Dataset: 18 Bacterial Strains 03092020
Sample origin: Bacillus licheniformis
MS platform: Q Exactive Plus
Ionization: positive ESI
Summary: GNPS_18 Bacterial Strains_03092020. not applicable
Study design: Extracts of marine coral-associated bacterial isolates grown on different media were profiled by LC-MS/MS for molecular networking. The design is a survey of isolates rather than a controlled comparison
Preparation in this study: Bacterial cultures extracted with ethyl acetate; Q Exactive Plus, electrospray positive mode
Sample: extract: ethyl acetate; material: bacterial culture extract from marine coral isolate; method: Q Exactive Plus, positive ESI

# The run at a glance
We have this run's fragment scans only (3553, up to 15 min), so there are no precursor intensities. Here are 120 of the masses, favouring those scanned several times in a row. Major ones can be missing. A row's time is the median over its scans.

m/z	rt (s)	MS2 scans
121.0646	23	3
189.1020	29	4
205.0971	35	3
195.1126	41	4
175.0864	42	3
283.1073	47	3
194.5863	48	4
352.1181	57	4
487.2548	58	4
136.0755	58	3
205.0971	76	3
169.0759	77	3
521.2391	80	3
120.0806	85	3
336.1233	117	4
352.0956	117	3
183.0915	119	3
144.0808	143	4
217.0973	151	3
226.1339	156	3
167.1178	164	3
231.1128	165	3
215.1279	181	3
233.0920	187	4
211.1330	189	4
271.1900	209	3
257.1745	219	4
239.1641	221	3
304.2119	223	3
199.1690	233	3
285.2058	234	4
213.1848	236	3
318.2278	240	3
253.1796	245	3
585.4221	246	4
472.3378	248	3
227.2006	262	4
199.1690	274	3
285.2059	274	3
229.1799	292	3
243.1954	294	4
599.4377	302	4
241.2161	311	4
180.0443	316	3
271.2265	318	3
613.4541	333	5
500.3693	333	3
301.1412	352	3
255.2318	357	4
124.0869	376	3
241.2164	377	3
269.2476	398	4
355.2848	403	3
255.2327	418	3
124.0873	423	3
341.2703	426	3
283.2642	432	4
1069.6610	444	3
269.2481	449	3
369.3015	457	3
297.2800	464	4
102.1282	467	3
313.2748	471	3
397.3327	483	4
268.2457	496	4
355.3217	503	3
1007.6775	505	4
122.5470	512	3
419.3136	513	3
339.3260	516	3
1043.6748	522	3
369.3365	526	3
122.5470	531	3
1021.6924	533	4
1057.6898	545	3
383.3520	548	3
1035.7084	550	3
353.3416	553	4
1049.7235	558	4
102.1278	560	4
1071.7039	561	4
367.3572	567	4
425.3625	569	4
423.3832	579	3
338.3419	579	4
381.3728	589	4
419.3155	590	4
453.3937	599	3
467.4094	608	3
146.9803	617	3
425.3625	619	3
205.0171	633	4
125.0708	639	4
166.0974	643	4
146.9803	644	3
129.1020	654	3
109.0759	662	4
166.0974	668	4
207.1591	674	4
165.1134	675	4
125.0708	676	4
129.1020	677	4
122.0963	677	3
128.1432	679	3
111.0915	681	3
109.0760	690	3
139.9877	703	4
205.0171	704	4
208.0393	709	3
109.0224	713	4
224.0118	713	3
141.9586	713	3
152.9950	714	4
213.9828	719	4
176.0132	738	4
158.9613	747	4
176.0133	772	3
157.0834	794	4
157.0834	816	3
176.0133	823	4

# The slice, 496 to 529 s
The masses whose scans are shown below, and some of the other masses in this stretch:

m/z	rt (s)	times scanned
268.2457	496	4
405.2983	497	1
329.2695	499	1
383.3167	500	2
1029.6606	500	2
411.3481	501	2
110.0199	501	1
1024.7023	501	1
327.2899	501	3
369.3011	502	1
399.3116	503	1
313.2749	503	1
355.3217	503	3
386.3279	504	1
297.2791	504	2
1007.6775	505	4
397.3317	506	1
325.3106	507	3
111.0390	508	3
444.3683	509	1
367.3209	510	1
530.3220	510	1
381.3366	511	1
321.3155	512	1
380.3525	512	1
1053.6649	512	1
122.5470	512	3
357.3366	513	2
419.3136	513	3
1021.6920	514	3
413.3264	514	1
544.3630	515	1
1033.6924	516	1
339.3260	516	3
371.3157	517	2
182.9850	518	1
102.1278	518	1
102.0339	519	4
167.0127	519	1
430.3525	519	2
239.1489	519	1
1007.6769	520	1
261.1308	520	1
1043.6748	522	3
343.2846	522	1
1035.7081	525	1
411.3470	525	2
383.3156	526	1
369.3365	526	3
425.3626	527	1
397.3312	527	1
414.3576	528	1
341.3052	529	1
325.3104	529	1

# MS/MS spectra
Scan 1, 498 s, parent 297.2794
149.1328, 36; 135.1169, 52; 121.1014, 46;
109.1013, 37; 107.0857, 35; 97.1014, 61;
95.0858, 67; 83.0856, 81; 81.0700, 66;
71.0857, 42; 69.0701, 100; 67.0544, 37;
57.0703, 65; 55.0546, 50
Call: A weak lead: FA 18:1 methyl ester, C19H36O2, [M+H]+. (p = 0.65).
Peak formulas, by exact mass:
- 55.0546 C4H7+
- 57.0703 C4H9+
- 67.0544 C5H7+
- 69.0701 C5H9+
- 71.0857 C5H11+
- 81.0700 C6H9+
- 83.0856 C6H11+
- 95.0858 C7H11+
- 97.1014 C7H13+
- 107.0857 C8H11+
- 109.1013 C8H13+
- 121.1014 C9H13+
- 135.1169 C10H15+
- 149.1328 C11H17+

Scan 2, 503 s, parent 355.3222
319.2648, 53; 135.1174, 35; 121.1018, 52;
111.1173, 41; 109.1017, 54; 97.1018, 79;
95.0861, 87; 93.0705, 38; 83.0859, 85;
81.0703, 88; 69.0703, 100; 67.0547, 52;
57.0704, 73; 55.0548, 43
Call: Ion C22H43O3+, likely [M+H]+ of C22H42O3; structure open. (p = 0.88).
Peak formulas, by exact mass:
- 55.0548 C4H7+
- 57.0704 C4H9+
- 67.0547 C5H7+
- 69.0703 C5H9+
- 81.0703 C6H9+
- 83.0859 C6H11+
- 93.0705 C7H9+
- 95.0861 C7H11+
- 97.1018 C7H13+
- 109.1017 C8H13+
- 111.1173 C8H15+
- 121.1018 C9H13+
- 135.1174 C10H15+

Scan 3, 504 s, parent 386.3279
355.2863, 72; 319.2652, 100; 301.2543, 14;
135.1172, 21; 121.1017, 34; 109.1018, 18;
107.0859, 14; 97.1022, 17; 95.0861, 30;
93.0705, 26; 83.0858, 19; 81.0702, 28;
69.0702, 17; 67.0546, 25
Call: Composition C22H44NO4+; not identified further. (p = 1.00).
Peak formulas, by exact mass:
- 67.0546 C5H7+
- 69.0702 C5H9+
- 81.0702 C6H9+
- 83.0858 C6H11+
- 93.0705 C7H9+
- 95.0861 C7H11+
- 97.1022 C7H13+
- 107.0859 C8H11+
- 109.1018 C8H13+
- 121.1017 C9H13+
- 135.1172 C10H15+

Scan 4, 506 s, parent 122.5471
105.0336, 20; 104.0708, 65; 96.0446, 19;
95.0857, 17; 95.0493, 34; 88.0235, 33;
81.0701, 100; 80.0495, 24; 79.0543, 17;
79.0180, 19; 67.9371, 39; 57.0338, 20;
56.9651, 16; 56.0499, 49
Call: No annotation.

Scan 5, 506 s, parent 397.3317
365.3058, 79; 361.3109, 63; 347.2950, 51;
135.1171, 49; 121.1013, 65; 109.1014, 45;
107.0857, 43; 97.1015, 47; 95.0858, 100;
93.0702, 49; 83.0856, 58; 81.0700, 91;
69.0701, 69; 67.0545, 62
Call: Composition C24H45O4+; not identified further. (p = 1.00). Class: Fatty Acyls.
Peak formulas, by exact mass:
- 67.0545 C5H7+
- 69.0701 C5H9+
- 81.0700 C6H9+
- 83.0856 C6H11+
- 93.0702 C7H9+
- 95.0858 C7H11+
- 97.1015 C7H13+
- 107.0857 C8H11+
- 109.1014 C8H13+
- 121.1013 C9H13+
- 135.1171 C10H15+
- 347.2950 C23H39O2+
- 361.3109 C24H41O2+
- 365.3058 C23H41O3+

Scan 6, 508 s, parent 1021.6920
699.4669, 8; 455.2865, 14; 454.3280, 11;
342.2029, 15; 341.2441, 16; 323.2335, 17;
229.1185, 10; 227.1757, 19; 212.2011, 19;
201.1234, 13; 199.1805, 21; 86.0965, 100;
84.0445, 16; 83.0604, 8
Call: Ion C52H93N8O12+, likely [M+H]+ of C52H92N8O12; structure open. (p = 0.97). Class: Peptidomimetics.
Peak formulas, by exact mass:
- 83.0604 C4H7N2+
- 84.0445 C4H6NO+
- 86.0965 C5H12N+
- 199.1805 C11H23N2O+
- 201.1234 C9H17N2O3+
- 212.2011 C13H26NO+
- 227.1757 C12H23N2O2+
- 229.1185 C10H17N2O4+
- 323.2335 C18H31N2O3+

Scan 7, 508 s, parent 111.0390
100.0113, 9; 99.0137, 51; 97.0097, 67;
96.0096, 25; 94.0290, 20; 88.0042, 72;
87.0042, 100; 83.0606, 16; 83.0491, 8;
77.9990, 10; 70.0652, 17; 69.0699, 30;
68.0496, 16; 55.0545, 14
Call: No confident match or formula.

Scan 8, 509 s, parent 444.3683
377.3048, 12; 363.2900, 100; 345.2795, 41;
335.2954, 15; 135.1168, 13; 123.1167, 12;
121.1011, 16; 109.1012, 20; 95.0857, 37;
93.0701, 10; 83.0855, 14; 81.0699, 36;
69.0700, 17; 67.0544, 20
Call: Composition C25H50NO5+; not identified further. (p = 1.00). Class: Fatty Acyls.
Peak formulas, by exact mass:
- 67.0544 C5H7+
- 69.0700 C5H9+
- 81.0699 C6H9+
- 83.0855 C6H11+
- 93.0701 C7H9+
- 95.0857 C7H11+
- 109.1012 C8H13+
- 121.1011 C9H13+
- 123.1167 C9H15+
- 135.1168 C10H15+
- 335.2954 C22H39O2+
- 345.2795 C23H37O2+
- 363.2900 C23H39O3+
- 377.3048 C24H41O3+

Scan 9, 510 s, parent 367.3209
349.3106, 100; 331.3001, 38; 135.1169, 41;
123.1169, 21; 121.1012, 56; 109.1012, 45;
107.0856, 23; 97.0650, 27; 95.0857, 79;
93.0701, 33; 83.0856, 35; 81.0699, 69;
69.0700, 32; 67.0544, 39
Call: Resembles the [M+H]+ spectrum of FA 22:1 (m/z 339.3258); the precursor differs by +CO. That gives C23H42O3 ([M+H]+). The scaffold is a hypothesis.
Peak formulas, by exact mass:
- 67.0544 C5H7+
- 69.0700 C5H9+
- 81.0699 C6H9+
- 83.0856 C6H11+
- 93.0701 C7H9+
- 95.0857 C7H11+
- 97.0650 C6H9O+
- 107.0856 C8H11+
- 109.1012 C8H13+
- 121.1012 C9H13+
- 123.1169 C9H15+
- 135.1169 C10H15+
- 331.3001 C23H39O+
- 349.3106 C23H41O2+

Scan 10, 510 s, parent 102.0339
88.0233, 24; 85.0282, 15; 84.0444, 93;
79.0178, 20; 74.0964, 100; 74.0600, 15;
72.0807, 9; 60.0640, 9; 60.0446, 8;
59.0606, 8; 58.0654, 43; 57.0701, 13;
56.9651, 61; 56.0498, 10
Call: No confident match or formula.

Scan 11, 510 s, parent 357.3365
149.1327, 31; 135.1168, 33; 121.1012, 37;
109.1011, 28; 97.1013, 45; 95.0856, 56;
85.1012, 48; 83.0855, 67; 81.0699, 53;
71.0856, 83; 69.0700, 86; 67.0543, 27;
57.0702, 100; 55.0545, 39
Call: Level 3: related to FA 22:1, with +H2O (+18.0106 Da). That gives C22H45O3+. Suggests water added: a hydrated form, or a less dehydrated ion of the same compound. The link is tentative.
Peak formulas, by exact mass:
- 55.0545 C4H7+
- 57.0702 C4H9+
- 67.0543 C5H7+
- 69.0700 C5H9+
- 71.0856 C5H11+
- 81.0699 C6H9+
- 83.0855 C6H11+
- 85.1012 C6H13+
- 95.0856 C7H11+
- 97.1013 C7H13+
- 109.1011 C8H13+
- 121.1012 C9H13+
- 135.1168 C10H15+
- 149.1327 C11H17+

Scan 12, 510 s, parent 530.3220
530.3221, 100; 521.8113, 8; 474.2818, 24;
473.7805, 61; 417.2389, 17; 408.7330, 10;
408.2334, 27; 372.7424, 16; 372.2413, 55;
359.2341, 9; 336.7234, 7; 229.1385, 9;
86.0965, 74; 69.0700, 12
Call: By mass alone: 86.0965 C5H12N+, 69.0700 C5H9+.

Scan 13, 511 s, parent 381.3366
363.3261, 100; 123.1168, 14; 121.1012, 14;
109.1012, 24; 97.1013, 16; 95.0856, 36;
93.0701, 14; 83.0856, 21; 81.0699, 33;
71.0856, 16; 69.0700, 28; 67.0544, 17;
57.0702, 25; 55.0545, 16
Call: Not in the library, but it fragments like FA 22:1 offset by +42.0106 = +C2H2O. That gives C24H44O3 ([M+H]+). The formula is firmer than the structure.
Peak formulas, by exact mass:
- 55.0545 C4H7+
- 57.0702 C4H9+
- 67.0544 C5H7+
- 69.0700 C5H9+
- 71.0856 C5H11+
- 81.0699 C6H9+
- 83.0856 C6H11+
- 93.0701 C7H9+
- 95.0856 C7H11+
- 97.1013 C7H13+
- 109.1012 C8H13+
- 121.1012 C9H13+
- 123.1168 C9H15+
- 363.3261 C24H43O2+

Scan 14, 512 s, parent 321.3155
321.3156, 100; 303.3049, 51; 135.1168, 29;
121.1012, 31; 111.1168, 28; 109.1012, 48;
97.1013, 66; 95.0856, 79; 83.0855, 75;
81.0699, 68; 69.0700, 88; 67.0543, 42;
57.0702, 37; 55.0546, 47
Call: Composition C22H41O+; not identified further. (p = 1.00). Class: Fatty Acyls.
Peak formulas, by exact mass:
- 55.0546 C4H7+
- 57.0702 C4H9+
- 67.0543 C5H7+
- 69.0700 C5H9+
- 81.0699 C6H9+
- 83.0855 C6H11+
- 95.0856 C7H11+
- 97.1013 C7H13+
- 109.1012 C8H13+
- 111.1168 C8H15+
- 121.1012 C9H13+
- 135.1168 C10H15+
- 303.3049 C22H39+
- 321.3156 C22H41O+ (precursor)

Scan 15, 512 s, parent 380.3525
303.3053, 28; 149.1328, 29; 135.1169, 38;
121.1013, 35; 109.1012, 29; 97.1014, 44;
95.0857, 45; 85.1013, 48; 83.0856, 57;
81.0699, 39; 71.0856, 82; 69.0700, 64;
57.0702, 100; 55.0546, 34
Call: Level 3: related to FA 22:1 amide, with +C2H2O (+42.0106 Da). Likely C24H45NO2, observed as [M+H]+. Probably an acetyl group added; the site is not known. The scaffold is a hypothesis.
Peak formulas, by exact mass:
- 55.0546 C4H7+
- 57.0702 C4H9+
- 69.0700 C5H9+
- 71.0856 C5H11+
- 81.0699 C6H9+
- 83.0856 C6H11+
- 85.1013 C6H13+
- 95.0857 C7H11+
- 97.1014 C7H13+
- 109.1012 C8H13+
- 121.1013 C9H13+
- 135.1169 C10H15+
- 149.1328 C11H17+
- 303.3053 C22H39+

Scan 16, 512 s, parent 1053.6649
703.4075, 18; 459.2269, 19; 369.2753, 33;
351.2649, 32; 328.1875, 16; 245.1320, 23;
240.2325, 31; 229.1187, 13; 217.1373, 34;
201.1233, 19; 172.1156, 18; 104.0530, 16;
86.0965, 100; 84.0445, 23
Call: By mass alone: 86.0965 C5H12N+, 84.0445 C4H6NO+.

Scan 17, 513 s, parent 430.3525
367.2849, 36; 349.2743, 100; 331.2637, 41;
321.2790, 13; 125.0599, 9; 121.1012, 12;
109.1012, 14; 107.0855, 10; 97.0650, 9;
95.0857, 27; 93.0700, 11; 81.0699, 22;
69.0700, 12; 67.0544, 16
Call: Ion C24H48NO5+, likely [M+NH4]+ of C24H44O5; structure open. (p = 0.98).
Possible structures for C24H44O5 [M+NH4]+ (probability):
- CCCCCCCCCCCCCCCCC1(OC)C=CC(CC(=O)OC)OO1: 0.17
- none of these: 0.83
Peak formulas, by exact mass:
- 67.0544 C5H7+
- 69.0700 C5H9+
- 81.0699 C6H9+
- 93.0700 C7H9+
- 95.0857 C7H11+
- 97.0650 C6H9O+
- 107.0855 C8H11+
- 109.1012 C8H13+
- 121.1012 C9H13+
- 125.0599 C7H9O2+
- 321.2790 C21H37O2+
- 331.2637 C22H35O2+
- 349.2743 C22H37O3+
- 367.2849 C22H39O4+

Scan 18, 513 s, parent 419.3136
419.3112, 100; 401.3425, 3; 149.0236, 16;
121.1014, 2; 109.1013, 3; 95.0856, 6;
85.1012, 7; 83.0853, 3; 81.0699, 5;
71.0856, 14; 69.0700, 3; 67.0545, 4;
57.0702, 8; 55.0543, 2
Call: Ion C24H44NaO4+, likely [M+Na]+ of C24H44O4; structure open. (p = 0.91).
Possible structures for C24H44O4 [M+Na]+ (probability):
- diethyl (Z)-icos-10-enedioate, CCOC(=O)CCCCCCCCC=CCCCCCCCCC(=O)OCC: 0.05
- [(E)-20-acetyloxyicos-11-enyl] acetate, CC(=O)OCCCCCCCCC=CCCCCCCCCCCOC(C)=O: 0.05
- none of these: 0.90
Peak formulas, by exact mass:
- 55.0543 C4H7+
- 57.0702 C4H9+
- 67.0545 C5H7+
- 69.0700 C5H9+
- 71.0856 C5H11+
- 81.0699 C6H9+
- 83.0853 C6H11+
- 85.1012 C6H13+
- 95.0856 C7H11+
- 109.1013 C8H13+
- 121.1014 C9H13+
- 419.3112 C24H44NaO4+ (precursor)

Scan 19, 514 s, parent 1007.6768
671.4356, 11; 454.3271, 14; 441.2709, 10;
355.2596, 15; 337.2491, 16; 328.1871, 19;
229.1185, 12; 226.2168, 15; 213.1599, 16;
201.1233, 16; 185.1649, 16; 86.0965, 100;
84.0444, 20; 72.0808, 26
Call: [M+H]+ of C51H90N8O12; a weak lead is Lichenysin G13, CCC(C)CCCCCCC1CC(=O)NC(CCC(N)=O)C(=O)NC(CC(C)C)C(=O)NC(CC(C)C)C(=O)NC(C(C)C)C(=O)NC(CC(=O)O)C(=O)NC(CC(C)C)C(=O)NC(C(C)CC)C(=O)O1 or something close to it. (p = 0.51). Class: Peptidomimetics.
Peak formulas, by exact mass:
- 72.0808 C4H10N+
- 84.0444 C4H6NO+
- 86.0965 C5H12N+
- 185.1649 C10H21N2O+
- 201.1233 C9H17N2O3+
- 213.1599 C11H21N2O2+
- 226.2168 C14H28NO+
- 229.1185 C10H17N2O4+
- 337.2491 C19H33N2O3+
- 454.3271 C24H44N3O5+

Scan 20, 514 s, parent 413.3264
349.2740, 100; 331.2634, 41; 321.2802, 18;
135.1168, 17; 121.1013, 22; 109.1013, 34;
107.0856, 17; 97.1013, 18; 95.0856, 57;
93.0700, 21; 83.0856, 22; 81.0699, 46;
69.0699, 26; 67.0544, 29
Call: Ion C24H45O5+, likely [M+H]+ of C24H44O5; structure open. (p = 0.87).
Possible structures for C24H44O5 [M+H]+ (probability):
- CCCCCCCCCCCCCCCCC1(OC)C=CC(CC(=O)OC)OO1: 0.28
- none of these: 0.72
Peak formulas, by exact mass:
- 67.0544 C5H7+
- 69.0699 C5H9+
- 81.0699 C6H9+
- 83.0856 C6H11+
- 93.0700 C7H9+
- 95.0856 C7H11+
- 97.1013 C7H13+
- 107.0856 C8H11+
- 109.1013 C8H13+
- 121.1013 C9H13+
- 135.1168 C10H15+
- 331.2634 C22H35O2+
- 349.2740 C22H37O3+

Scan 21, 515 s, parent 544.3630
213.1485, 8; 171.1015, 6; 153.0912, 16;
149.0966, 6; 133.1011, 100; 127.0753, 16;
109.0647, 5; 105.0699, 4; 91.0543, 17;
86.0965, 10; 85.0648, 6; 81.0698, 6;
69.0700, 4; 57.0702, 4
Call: Best ion formula, uncertain: C32H50NO6+. (p = 0.75).
Peak formulas, by exact mass:
- 57.0702 C4H9+
- 69.0700 C5H9+
- 81.0698 C6H9+
- 85.0648 C5H9O+
- 91.0543 C7H7+
- 105.0699 C8H9+
- 109.0647 C7H9O+
- 127.0753 C7H11O2+
- 133.1011 C10H13+
- 149.0966 C10H13O+
- 153.0912 C9H13O2+
- 171.1015 C9H15O3+
- 213.1485 C12H21O3+

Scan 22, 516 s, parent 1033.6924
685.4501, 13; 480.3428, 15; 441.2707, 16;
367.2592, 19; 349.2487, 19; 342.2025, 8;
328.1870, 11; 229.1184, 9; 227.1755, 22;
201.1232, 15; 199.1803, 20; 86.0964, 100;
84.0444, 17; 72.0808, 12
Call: By mass alone: 86.0964 C5H12N+, 84.0444 C4H6NO+, 72.0808 C4H10N+.

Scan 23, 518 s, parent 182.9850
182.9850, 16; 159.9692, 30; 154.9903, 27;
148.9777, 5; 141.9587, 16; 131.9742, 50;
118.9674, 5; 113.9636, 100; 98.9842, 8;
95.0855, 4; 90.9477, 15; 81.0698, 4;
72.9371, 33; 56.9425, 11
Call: Likely inorganic or metal-containing ion. (p = 0.80)

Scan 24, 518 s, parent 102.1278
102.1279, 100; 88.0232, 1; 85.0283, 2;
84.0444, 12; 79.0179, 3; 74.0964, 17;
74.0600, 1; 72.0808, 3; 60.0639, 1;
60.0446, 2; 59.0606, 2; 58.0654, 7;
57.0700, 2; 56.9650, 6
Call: [M+H]+ of C6H15N, probably Triethylamine, CCN(CC)CC. (p = 0.80).
Possible structures for C6H15N [M+H]+ (probability):
- Triethylamine, CCN(CC)CC: 0.80
- none of these: 0.20
Peak formulas, by exact mass:
- 57.0700 C4H9+
- 58.0654 C3H8N+
- 72.0808 C4H10N+
- 74.0964 C4H12N+
- 102.1279 C6H16N+ (precursor)

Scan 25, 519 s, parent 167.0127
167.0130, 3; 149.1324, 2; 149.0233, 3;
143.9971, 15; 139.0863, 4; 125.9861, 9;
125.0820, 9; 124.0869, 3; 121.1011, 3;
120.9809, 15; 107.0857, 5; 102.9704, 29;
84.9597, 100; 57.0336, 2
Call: Likely inorganic or metal-containing ion. (p = 0.80)

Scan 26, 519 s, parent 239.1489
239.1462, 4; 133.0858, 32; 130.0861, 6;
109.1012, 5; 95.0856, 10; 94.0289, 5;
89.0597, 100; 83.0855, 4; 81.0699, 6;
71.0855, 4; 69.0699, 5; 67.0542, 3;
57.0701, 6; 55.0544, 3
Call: [M+H]+ of C10H22O6, probably pentaethylene glycol, OCCOCCOCCOCCOCCO. (p = 0.86). Class: Organooxygen compounds.
Possible structures for C10H22O6 [M+H]+ (probability):
- pentaethylene glycol, OCCOCCOCCOCCOCCO: 0.86
- none of these: 0.14
Peak formulas, by exact mass:
- 57.0701 C4H9+
- 69.0699 C5H9+
- 81.0699 C6H9+
- 83.0855 C6H11+
- 89.0597 C4H9O2+
- 95.0856 C7H11+
- 109.1012 C8H13+
- 133.0858 C6H13O3+
- 239.1462 C10H23O6+ (precursor)

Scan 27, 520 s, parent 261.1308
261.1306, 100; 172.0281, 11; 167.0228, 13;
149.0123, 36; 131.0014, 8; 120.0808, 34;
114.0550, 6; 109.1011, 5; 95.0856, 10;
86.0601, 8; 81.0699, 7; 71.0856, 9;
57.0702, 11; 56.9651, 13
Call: By mass alone: 120.0808 C8H10N+, 114.0550 C5H8NO2+, 109.1011 C8H13+, 95.0856 C7H11+, 86.0601 C4H8NO+, 81.0699 C6H9+, 71.0856 C5H11+, 57.0702 C4H9+.

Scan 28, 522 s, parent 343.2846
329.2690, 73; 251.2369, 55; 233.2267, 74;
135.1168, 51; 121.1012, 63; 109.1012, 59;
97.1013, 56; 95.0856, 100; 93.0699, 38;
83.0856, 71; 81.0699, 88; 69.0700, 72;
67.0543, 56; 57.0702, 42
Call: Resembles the [M+H]+ spectrum of MG 18:1 (m/z 357.2999); the precursor differs by -CH2. That gives C20H38O4 ([M+H]+). Probably one CH2 fewer (demethylated form or lower homolog); the site is not known. Treat the relationship as a lead only.
Peak formulas, by exact mass:
- 57.0702 C4H9+
- 67.0543 C5H7+
- 69.0700 C5H9+
- 81.0699 C6H9+
- 83.0856 C6H11+
- 93.0699 C7H9+
- 95.0856 C7H11+
- 97.1013 C7H13+
- 109.1012 C8H13+
- 121.1012 C9H13+
- 135.1168 C10H15+
- 233.2267 C17H29+
- 251.2369 C17H31O+

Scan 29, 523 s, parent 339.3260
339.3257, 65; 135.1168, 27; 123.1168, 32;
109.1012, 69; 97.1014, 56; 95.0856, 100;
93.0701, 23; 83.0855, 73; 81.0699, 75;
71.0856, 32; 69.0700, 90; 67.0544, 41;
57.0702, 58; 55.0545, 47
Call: Ion C22H43O2+, likely [M+H-H2O]+ of C22H44O3; structure open. (p = 0.82). Class: Fatty Acyls.
Peak formulas, by exact mass:
- 55.0545 C4H7+
- 57.0702 C4H9+
- 67.0544 C5H7+
- 69.0700 C5H9+
- 71.0856 C5H11+
- 81.0699 C6H9+
- 83.0855 C6H11+
- 93.0701 C7H9+
- 95.0856 C7H11+
- 97.1014 C7H13+
- 109.1012 C8H13+
- 123.1168 C9H15+
- 135.1168 C10H15+
- 339.3257 C22H43O2+ (precursor)

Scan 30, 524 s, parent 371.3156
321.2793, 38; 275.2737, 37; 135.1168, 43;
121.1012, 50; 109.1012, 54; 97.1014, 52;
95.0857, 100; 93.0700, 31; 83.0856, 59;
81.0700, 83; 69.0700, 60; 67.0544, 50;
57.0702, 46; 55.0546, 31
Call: [M+H]+ of C22H42O4; a weak lead is Docosanedioate, O=C(O)CCCCCCCCCCCCCCCCCCCCC(=O)O or something close to it. (p = 0.54). Class: Fatty Acyls.
Peak formulas, by exact mass:
- 55.0546 C4H7+
- 57.0702 C4H9+
- 67.0544 C5H7+
- 69.0700 C5H9+
- 81.0700 C6H9+
- 83.0856 C6H11+
- 93.0700 C7H9+
- 95.0857 C7H11+
- 97.1014 C7H13+
- 109.1012 C8H13+
- 121.1012 C9H13+
- 135.1168 C10H15+
- 275.2737 C20H35+
- 321.2793 C21H37O2+

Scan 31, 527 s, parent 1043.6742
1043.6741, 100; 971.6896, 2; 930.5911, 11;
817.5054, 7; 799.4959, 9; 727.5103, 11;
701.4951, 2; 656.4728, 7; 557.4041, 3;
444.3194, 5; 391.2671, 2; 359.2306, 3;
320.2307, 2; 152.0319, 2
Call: [M+Na]+ of C52H92N8O12; a weak lead is CCCCCCCCCCCC1CC(=O)NC(CCC(N)=O)C(=O)NC(CC(C)C)C(=O)NC(CC(C)C)C(=O)NC(C(C)C)C(=O)NC(CC(=O)O)C(=O)NC(CC(C)C)C(=O)NC(C(C)CC)C(=O)O1 or something close to it. (p = 0.52). Class: Peptidomimetics.
Peak formulas, by exact mass:
- 320.2307 C16H31N3NaO2+
- 1043.6741 C52H92N8NaO12+ (precursor)

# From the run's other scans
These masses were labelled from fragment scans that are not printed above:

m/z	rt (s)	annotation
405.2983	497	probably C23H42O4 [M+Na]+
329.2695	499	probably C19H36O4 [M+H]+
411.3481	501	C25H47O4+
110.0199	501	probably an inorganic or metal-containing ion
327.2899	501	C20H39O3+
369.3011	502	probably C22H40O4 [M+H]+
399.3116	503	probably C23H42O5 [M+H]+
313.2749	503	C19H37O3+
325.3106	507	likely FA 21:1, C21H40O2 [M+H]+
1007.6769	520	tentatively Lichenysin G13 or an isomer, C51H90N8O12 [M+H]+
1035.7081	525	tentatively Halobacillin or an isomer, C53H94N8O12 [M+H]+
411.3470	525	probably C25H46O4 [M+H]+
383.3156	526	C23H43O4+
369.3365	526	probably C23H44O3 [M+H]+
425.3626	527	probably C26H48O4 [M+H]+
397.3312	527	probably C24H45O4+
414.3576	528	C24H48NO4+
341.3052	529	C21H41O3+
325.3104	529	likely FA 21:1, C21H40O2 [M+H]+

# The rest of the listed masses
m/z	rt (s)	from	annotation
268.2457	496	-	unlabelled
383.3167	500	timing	probably [M+H]+ of the molecule that gives 405.2983 (C23H42O4)
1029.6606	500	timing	probably [M+Na]+ of the molecule that gives 1007.6775 (tentatively Lichenysin G13 or an isomer)
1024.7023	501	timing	probably [M+NH4]+ of the molecule that gives 1007.6775 (tentatively Lichenysin G13 or an isomer)
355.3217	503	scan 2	probably C22H42O3 [M+H]+
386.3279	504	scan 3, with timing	probably [M+NH4]+ of the molecule that gives 369.3011 (C22H40O4)
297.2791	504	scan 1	tentatively FA 18:1 methyl ester, C19H36O2 [M+H]+
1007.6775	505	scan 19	tentatively Lichenysin G13 or an isomer, C51H90N8O12 [M+H]+
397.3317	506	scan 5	C24H45O4+
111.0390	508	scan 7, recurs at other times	unlabelled (perhaps background, or a peak's tail)
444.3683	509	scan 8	C25H50NO5+
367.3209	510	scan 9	probably C23H42O3 [M+H]+
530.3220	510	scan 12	unlabelled
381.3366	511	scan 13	probably C24H44O3 [M+H]+
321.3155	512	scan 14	C22H41O+
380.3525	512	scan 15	probably C24H45NO2 [M+H]+
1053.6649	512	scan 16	unlabelled
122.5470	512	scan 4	unlabelled
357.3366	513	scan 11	C22H45O3+
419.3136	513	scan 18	probably C24H44O4 [M+Na]+
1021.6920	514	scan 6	probably C52H92N8O12 [M+H]+
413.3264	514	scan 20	probably C24H44O5 [M+H]+
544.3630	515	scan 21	tentatively C32H50NO6+
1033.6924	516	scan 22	unlabelled
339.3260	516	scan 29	probably C22H44O3 [M+H-H2O]+
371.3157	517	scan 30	tentatively Docosanedioate or an isomer, C22H42O4 [M+H]+
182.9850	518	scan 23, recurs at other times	probably an inorganic or metal-containing ion (perhaps background, or a peak's tail)
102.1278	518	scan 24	likely Triethylamine, C6H15N [M+H]+, usually a lab contaminant
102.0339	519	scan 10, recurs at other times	unlabelled (perhaps background, or a peak's tail)
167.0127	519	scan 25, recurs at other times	probably an inorganic or metal-containing ion (perhaps background, or a peak's tail)
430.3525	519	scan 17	probably C24H44O5 [M+NH4]+
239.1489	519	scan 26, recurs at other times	likely pentaethylene glycol, C10H22O6 [M+H]+, usually a lab contaminant (perhaps background, or a peak's tail)
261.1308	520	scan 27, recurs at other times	unlabelled (perhaps background, or a peak's tail)
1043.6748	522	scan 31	tentatively CCCCCCCCCCCC1CC(=O)NC(CCC(N)=O)C(=O)NC(CC(C)C)C(=O)NC(CC(C)C)C(=O)NC(C(C)C)C(=O)NC(CC(=O)O)C(=O)NC(CC(C)C)C(=O)NC(C(C)CC)C(=O)O1 or an isomer, C52H92N8O12 [M+Na]+
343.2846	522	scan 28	probably C20H38O4 [M+H]+

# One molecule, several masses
- At 497 s, 2 masses probably come from one molecule, C23H42O4: 405.2983 [M+Na]+ and 383.3167 [M+H]+.
- At 502 s, 2 masses probably come from one molecule, C22H40O4: 369.3011 [M+H]+ and 386.3279 [M+NH4]+.
- At 505 s, 3 masses probably come from one molecule, tentatively Lichenysin G13 or an isomer (C51H90N8O12): 1007.6775 [M+H]+, 1029.6606 [M+Na]+ and 1024.7023 [M+NH4]+.